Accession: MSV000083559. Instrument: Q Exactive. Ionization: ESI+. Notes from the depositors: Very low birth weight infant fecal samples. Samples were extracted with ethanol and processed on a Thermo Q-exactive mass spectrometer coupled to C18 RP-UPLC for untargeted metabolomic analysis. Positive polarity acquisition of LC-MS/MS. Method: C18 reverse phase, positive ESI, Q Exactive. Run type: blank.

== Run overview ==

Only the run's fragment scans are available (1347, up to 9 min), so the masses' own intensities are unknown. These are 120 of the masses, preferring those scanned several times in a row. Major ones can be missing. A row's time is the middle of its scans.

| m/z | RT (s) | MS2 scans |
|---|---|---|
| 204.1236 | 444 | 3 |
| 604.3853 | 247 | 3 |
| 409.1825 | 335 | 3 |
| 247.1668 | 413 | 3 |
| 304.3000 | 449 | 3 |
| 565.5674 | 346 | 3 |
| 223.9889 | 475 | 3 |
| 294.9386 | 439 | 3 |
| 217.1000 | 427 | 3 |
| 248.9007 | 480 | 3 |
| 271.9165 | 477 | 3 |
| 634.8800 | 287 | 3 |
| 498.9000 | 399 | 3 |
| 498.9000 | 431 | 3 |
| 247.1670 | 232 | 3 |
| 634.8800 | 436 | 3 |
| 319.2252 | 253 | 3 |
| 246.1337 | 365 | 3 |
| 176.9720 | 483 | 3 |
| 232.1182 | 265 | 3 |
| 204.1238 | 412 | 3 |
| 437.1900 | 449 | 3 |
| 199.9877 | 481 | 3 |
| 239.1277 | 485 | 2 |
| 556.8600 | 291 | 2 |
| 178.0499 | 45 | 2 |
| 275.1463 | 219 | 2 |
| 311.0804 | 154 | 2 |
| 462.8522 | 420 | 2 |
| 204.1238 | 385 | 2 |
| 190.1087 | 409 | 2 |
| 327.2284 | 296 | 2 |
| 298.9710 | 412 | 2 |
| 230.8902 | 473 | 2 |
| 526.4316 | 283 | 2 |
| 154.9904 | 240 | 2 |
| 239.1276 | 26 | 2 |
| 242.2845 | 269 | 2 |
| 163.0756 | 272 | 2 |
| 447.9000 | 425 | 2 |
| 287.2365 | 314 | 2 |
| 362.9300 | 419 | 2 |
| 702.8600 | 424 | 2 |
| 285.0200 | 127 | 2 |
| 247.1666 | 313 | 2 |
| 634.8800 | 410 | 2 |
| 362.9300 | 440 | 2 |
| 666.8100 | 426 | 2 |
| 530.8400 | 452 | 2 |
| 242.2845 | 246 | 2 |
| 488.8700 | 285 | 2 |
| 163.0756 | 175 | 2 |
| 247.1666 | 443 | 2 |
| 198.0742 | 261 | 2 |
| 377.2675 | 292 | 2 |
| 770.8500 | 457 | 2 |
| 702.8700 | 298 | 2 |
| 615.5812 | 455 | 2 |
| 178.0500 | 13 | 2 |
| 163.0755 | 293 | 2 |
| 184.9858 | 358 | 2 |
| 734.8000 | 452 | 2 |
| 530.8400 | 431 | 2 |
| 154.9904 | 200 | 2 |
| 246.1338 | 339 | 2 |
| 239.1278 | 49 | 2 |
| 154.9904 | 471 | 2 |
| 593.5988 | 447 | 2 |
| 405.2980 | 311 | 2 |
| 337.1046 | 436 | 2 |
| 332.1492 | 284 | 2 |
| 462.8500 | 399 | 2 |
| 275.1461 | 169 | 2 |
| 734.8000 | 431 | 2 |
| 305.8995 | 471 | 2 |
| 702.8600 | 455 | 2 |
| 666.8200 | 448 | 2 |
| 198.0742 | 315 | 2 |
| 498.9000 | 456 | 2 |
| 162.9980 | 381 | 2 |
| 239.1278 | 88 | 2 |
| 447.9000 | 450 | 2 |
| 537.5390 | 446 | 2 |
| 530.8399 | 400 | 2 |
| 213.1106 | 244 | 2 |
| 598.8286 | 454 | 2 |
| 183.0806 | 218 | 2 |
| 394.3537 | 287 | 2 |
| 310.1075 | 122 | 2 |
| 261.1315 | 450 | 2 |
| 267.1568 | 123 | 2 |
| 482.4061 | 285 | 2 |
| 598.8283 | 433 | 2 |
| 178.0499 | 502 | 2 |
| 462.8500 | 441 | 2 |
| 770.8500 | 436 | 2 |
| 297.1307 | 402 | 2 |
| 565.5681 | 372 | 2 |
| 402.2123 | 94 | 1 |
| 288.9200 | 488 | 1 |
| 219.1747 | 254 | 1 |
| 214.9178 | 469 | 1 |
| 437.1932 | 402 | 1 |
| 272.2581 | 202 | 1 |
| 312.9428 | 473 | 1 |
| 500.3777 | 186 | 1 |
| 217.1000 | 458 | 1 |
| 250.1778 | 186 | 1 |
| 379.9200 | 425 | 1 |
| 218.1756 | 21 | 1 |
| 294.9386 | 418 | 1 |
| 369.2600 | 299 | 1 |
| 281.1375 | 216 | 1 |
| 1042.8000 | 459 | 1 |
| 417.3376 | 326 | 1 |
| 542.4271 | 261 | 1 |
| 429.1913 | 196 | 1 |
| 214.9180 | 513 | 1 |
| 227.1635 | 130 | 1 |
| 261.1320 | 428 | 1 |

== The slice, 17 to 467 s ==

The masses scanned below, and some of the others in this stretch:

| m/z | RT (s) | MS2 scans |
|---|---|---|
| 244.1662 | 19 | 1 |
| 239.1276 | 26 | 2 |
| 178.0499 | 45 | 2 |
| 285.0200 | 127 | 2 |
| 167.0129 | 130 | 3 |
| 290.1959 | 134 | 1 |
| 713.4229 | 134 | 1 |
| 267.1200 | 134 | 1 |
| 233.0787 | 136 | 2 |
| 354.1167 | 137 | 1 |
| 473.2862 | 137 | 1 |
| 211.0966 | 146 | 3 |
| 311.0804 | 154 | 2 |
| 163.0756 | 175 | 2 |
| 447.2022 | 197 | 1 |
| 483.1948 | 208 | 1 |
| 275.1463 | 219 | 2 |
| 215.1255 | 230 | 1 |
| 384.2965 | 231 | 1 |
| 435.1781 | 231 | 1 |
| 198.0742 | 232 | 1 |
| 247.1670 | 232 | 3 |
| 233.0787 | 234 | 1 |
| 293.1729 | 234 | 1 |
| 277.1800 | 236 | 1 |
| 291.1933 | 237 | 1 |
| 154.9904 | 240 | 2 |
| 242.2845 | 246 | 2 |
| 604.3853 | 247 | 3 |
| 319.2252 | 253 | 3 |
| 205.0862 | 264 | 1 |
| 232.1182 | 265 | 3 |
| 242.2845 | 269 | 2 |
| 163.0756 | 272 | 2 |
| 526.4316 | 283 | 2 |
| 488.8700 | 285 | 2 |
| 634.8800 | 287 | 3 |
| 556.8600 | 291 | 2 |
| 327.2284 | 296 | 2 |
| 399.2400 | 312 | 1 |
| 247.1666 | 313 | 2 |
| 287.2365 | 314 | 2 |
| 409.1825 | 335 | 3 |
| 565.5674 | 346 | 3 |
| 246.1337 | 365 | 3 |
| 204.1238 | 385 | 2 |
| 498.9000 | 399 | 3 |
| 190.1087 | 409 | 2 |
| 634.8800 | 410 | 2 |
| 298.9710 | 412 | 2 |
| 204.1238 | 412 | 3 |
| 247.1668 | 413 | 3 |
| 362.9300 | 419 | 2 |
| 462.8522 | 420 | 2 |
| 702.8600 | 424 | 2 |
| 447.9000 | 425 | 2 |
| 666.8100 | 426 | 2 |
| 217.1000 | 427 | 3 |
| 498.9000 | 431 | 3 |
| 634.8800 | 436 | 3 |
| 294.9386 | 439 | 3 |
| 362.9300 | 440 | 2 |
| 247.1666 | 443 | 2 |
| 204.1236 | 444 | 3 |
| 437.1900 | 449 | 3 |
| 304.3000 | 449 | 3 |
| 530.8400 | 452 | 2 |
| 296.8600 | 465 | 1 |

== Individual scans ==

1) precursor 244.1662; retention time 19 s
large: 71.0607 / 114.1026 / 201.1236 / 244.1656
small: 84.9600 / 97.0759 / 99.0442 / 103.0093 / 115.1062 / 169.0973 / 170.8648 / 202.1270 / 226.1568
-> Formula candidates: C11H22N3O3+ 0.70. The first would be C11H21N3O3 as [M+H]+. Under C11H22N3O3+: assigned ions: 201.1236 C9H17N2O3+, 169.0973 C8H13N2O2+, 114.1026 C5H12N3+, 99.0442 C5H7O2+, 97.0759 C5H9N2+, 71.0607 C3H7N2+. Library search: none.

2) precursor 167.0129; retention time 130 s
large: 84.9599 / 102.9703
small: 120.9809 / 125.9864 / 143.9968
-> Likely inorganic or metal-containing ion. Estimated probability 0.80.

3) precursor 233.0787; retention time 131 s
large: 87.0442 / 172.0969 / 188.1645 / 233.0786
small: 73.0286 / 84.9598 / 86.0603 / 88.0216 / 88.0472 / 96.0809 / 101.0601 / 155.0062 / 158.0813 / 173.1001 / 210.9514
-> Best ion formula, uncertain: C11H14NaO4+. Estimated probability 0.51.
Peak assignments: 73.0286 C3H5O2+; 87.0442 C4H7O2+; 101.0601 C5H9O2+; 233.0786 C11H14NaO4+ precursor

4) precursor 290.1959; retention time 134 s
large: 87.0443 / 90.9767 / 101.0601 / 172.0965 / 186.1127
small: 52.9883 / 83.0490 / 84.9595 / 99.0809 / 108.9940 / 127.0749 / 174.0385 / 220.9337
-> Best ion formula, uncertain: C14H28NO5+. A better scan would help confirm this. Estimated probability 0.69.
Peak assignments: 83.0490 C5H7O+; 87.0443 C4H7O2+; 99.0809 C6H11O+; 101.0601 C5H9O2+; 127.0749 C7H11O2+; 172.0965 C8H14NO3+; 186.1127 C9H16NO3+

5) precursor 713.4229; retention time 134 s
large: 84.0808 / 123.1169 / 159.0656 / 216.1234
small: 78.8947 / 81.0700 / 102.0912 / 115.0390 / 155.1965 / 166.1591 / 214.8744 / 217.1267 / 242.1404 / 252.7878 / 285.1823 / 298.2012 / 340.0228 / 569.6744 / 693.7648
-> Best ion formula, uncertain: C36H61N2O12+. Estimated probability 0.67.
Peak assignments: 81.0700 C6H9+; 84.0808 C5H10N+; 102.0912 C5H12NO+; 115.0390 C5H7O3+; 123.1169 C9H15+; 159.0656 C7H11O4+; 166.1591 C11H20N+; 216.1234 C10H18NO4+; 242.1404 C12H20NO4+; 285.1823 C14H25N2O4+; 298.2012 C16H28NO4+

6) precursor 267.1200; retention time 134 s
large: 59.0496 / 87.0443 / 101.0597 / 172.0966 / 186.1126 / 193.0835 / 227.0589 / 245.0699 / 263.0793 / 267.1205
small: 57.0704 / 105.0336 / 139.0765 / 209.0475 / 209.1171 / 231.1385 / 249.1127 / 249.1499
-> Composition C12H20NaO5+; not identified further. This ion alone may not settle the call. Much of the strong signal is not assigned to this ion.

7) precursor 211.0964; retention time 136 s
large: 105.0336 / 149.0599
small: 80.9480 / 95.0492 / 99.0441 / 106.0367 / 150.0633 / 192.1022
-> [M+H]+ of C11H14O4; a weak lead is 2-(2-Hydroxyethoxy)ethyl benzoate, O=C(OCCOCCO)c1ccccc1 or something close to it. Estimated probability 0.52. Class: Benzene and substituted derivatives.
Possible structures for C11H14O4 [M+H]+ (probability): 0.44 2-(2-Hydroxyethoxy)ethyl benzoate, O=C(OCCOCCO)c1ccccc1; 0.56 not listed
Peak assignments: 105.0336 C7H5O+; 149.0599 C9H9O2+ loss of C2H6O2

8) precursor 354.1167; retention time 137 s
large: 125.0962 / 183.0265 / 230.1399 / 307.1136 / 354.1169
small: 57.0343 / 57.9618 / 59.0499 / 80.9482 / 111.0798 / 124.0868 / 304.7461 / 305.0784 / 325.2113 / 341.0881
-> Small ions: 59.0499 C3H7O+. Formula candidates: C14H21NNaO8+ 0.20. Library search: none.

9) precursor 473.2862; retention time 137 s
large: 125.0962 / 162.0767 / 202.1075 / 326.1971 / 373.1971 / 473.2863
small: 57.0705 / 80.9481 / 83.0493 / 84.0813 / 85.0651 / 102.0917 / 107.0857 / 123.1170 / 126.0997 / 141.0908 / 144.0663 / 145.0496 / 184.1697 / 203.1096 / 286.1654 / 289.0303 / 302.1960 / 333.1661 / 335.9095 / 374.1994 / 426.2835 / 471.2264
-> Small ions: 123.1170 C9H15+, 107.0857 C8H11+. Formula candidates: C23H41N2O8+ 0.26. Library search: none.

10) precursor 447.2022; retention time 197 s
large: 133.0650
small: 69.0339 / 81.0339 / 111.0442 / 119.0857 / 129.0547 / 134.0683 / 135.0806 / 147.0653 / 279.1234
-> Likely formula C24H30O8 ([M+H]+, ion C24H31O8+). Estimated probability 0.89. Class: Benzene and substituted derivatives.
Peak assignments: 69.0339 C4H5O+; 119.0857 C9H11+; 133.0650 C9H9O+

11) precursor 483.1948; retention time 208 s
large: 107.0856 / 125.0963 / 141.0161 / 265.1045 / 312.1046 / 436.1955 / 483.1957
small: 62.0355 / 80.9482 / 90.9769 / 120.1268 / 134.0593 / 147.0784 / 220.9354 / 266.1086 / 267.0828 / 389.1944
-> Small ions: 107.0856 C8H11+. Formula candidates: C20H32N2NaO10+ 0.22. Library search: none.

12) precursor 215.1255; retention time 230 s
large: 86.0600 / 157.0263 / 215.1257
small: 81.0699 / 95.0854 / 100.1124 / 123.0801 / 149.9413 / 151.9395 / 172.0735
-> Formula: undetermined. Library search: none.

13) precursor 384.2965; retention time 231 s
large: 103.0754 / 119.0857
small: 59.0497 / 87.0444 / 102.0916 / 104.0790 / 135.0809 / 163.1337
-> Likely formula C18H38O7 ([M+NH4]+, ion C18H42NO7+). Estimated probability 0.72. Class: Organooxygen compounds.
Peak assignments: 59.0497 C3H7O+; 87.0444 C4H7O2+; 103.0754 C5H11O2+; 119.0857 C9H11+; 135.0809 C9H11O+; 163.1337 C8H19O3+

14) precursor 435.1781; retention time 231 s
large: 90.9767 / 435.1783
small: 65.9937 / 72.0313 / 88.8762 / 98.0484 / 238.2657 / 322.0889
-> Best ion formula, uncertain: C24H28NaO6+. This ion alone may not settle the call.

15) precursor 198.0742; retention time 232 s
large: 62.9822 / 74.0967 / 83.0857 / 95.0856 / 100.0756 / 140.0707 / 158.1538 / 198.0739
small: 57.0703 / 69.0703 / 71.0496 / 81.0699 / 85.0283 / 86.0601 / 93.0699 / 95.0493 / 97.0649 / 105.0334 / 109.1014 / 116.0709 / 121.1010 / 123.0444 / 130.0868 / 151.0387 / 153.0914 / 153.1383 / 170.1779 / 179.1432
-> Small ions: 130.0868 C6H12NO2+, 116.0709 C5H10NO2+, 93.0699 C7H9+, 86.0601 C4H8NO+, 85.0283 C4H5O2+, 81.0699 C6H9+, 74.0967 C4H12N+, 71.0496 C4H7O+, 69.0703 C5H9+, 57.0703 C4H9+. Formula: undetermined. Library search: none.

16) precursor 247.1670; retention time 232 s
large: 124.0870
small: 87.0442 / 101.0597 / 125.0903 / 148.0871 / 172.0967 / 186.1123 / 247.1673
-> Best ion formula, uncertain: C12H19N6+. This ion alone may not settle the call. Estimated probability 0.71.
Peak assignments: 124.0870 C6H10N3+; 247.1673 C12H19N6+ precursor

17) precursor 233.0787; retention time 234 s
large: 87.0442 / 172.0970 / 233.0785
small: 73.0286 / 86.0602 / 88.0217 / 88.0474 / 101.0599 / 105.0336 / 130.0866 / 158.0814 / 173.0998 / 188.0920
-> [M+Na]+ of C11H14O4; best candidate, uncertain: 2-(2-Hydroxyethoxy)ethyl benzoate, O=C(OCCOCCO)c1ccccc1. Estimated probability 0.65. Class: Benzene and substituted derivatives. This ion alone may not settle the call.
Peak assignments: 73.0286 C3H5O2+; 87.0442 C4H7O2+; 101.0599 C5H9O2+; 105.0336 C7H5O+; 233.0785 C11H14NaO4+ precursor

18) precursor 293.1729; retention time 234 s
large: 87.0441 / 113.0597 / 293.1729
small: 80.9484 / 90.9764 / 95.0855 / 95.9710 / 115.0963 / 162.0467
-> Small ions: 95.0855 C7H11+, 87.0441 C4H7O2+. Formula: undetermined. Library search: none.

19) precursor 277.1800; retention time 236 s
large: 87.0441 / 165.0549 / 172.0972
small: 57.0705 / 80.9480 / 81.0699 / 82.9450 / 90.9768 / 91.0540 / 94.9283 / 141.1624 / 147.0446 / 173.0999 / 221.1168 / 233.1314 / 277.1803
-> Best ion formula, uncertain: C17H25O3+. A better scan would help confirm this. Much of the strong signal is not assigned to this ion.

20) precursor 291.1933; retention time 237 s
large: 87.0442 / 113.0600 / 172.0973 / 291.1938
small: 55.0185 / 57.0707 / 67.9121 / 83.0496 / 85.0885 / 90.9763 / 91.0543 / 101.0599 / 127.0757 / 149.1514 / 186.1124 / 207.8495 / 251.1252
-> Best ion formula, uncertain: C18H27O3+. A better scan would help confirm this. Estimated probability 0.68.
Peak assignments: 55.0185 C3H3O+; 57.0707 C4H9+; 83.0496 C5H7O+; 87.0442 C4H7O2+; 91.0543 C7H7+; 101.0599 C5H9O2+; 113.0600 C6H9O2+; 127.0757 C7H11O2+; 291.1938 C18H27O3+ precursor

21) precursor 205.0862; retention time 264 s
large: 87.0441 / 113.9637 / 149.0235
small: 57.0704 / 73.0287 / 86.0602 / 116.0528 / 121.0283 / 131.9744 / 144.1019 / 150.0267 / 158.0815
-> Likely Monobutyl phthalate, CCCCOC(=O)c1ccccc1C(=O)O (C12H14O4, [M+H-H2O]+). Estimated probability 0.71. Class: Benzene and substituted derivatives.
Possible structures for C12H14O4 [M+H-H2O]+ (probability): 0.71 Monobutyl phthalate, CCCCOC(=O)c1ccccc1C(=O)O; 0.29 not listed
Peak assignments: 57.0704 C4H9+; 73.0287 C3H5O2+; 87.0441 C4H7O2+; 149.0235 C8H5O3+ loss of C4H8

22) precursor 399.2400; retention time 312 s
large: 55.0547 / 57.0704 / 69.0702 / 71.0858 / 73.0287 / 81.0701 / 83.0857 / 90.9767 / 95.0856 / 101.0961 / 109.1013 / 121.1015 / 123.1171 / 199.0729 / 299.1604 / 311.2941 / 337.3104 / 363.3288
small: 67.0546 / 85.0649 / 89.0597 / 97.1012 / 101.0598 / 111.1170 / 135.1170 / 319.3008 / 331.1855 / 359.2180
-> Small ions: 135.1170 C10H15+, 123.1171 C9H15+, 121.1015 C9H13+, 111.1170 C8H15+, 109.1013 C8H13+, 97.1012 C7H13+, 95.0856 C7H11+, 89.0597 C4H9O2+, 83.0857 C6H11+, 81.0701 C6H9+, 73.0287 C3H5O2+, 71.0858 C5H11+, 69.0702 C5H9+, 67.0546 C5H7+, 57.0704 C4H9+, 55.0547 C4H7+. Formula: undetermined. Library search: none.

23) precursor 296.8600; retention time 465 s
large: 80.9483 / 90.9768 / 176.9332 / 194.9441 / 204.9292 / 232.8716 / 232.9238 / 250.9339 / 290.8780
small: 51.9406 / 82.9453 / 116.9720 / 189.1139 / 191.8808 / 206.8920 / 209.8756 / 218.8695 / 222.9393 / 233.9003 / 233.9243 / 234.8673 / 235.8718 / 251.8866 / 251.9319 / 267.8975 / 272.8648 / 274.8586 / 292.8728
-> Likely inorganic or metal-containing ion. Estimated probability 0.80.

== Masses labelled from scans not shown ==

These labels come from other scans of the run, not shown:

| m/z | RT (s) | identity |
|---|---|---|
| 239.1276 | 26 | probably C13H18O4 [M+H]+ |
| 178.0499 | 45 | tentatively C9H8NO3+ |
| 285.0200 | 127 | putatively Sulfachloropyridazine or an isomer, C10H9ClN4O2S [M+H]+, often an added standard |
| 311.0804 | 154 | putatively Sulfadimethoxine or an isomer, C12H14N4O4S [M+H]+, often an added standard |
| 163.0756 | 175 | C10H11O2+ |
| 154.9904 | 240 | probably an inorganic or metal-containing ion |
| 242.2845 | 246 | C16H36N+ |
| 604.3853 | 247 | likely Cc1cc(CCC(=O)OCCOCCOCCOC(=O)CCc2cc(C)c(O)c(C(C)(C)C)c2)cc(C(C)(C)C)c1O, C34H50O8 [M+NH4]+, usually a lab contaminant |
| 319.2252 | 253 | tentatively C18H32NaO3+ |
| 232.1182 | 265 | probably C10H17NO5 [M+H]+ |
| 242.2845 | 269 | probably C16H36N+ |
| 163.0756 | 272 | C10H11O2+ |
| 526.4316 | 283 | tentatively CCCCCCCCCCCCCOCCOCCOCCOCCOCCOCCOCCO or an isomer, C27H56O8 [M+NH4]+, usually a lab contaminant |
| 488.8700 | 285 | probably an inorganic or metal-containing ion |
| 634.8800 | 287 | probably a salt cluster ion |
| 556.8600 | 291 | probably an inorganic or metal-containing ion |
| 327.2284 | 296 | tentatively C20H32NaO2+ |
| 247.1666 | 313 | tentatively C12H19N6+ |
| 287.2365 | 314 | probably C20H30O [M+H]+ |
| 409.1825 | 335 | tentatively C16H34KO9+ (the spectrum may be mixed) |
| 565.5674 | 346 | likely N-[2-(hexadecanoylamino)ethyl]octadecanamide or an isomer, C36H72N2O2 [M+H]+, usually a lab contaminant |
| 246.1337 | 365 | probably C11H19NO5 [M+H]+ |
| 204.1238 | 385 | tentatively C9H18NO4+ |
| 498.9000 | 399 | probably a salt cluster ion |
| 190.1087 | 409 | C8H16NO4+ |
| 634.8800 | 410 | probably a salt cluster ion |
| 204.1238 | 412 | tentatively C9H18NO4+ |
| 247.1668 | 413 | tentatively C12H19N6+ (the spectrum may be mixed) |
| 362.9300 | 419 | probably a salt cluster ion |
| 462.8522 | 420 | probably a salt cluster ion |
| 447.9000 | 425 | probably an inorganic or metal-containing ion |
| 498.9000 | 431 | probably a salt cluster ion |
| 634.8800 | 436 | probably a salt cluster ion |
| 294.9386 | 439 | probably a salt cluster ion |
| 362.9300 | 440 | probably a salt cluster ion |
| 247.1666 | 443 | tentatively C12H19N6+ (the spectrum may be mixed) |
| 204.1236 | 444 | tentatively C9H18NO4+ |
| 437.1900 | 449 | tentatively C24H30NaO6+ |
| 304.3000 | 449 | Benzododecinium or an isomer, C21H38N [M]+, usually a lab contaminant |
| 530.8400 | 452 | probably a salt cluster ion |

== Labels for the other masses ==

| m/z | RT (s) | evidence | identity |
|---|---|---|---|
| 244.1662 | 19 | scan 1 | unknown |
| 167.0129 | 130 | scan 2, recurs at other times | probably an inorganic or metal-containing ion (perhaps background, or a peak's tail) |
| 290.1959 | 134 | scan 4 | tentatively C14H28NO5+ |
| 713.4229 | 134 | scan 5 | tentatively C36H61N2O12+ |
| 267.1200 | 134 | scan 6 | probably C12H20NaO5+ (the spectrum may be mixed) |
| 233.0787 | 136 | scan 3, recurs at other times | tentatively C11H14NaO4+ (perhaps background, or a peak's tail) |
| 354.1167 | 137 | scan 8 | unknown |
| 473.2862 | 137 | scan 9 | unknown |
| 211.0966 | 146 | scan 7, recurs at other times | tentatively 2-(2-Hydroxyethoxy)ethyl benzoate or an isomer, C11H14O4 [M+H]+, usually a lab contaminant (perhaps background, or a peak's tail) |
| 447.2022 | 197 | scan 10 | probably C24H30O8 [M+H]+ |
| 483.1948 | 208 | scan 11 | unknown |
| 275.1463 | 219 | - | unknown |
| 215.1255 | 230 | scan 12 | unknown |
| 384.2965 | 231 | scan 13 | probably C18H38O7 [M+NH4]+ |
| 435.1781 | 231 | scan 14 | tentatively C24H28NaO6+ |
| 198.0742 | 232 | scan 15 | unknown |
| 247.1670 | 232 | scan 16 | tentatively C12H19N6+ |
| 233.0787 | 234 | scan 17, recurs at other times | tentatively 2-(2-Hydroxyethoxy)ethyl benzoate, C11H14O4 [M+Na]+, usually a lab contaminant (perhaps background, or a peak's tail) |
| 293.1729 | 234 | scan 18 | unknown |
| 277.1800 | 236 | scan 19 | tentatively C17H25O3+ (the spectrum may be mixed) |
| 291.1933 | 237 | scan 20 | tentatively C18H27O3+ |
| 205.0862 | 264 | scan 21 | likely Monobutyl phthalate, C12H14O4 [M+H-H2O]+, usually a lab contaminant |
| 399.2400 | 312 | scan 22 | unknown |
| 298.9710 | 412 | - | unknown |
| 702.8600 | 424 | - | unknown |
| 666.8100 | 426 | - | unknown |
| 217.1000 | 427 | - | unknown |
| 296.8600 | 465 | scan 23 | probably an inorganic or metal-containing ion |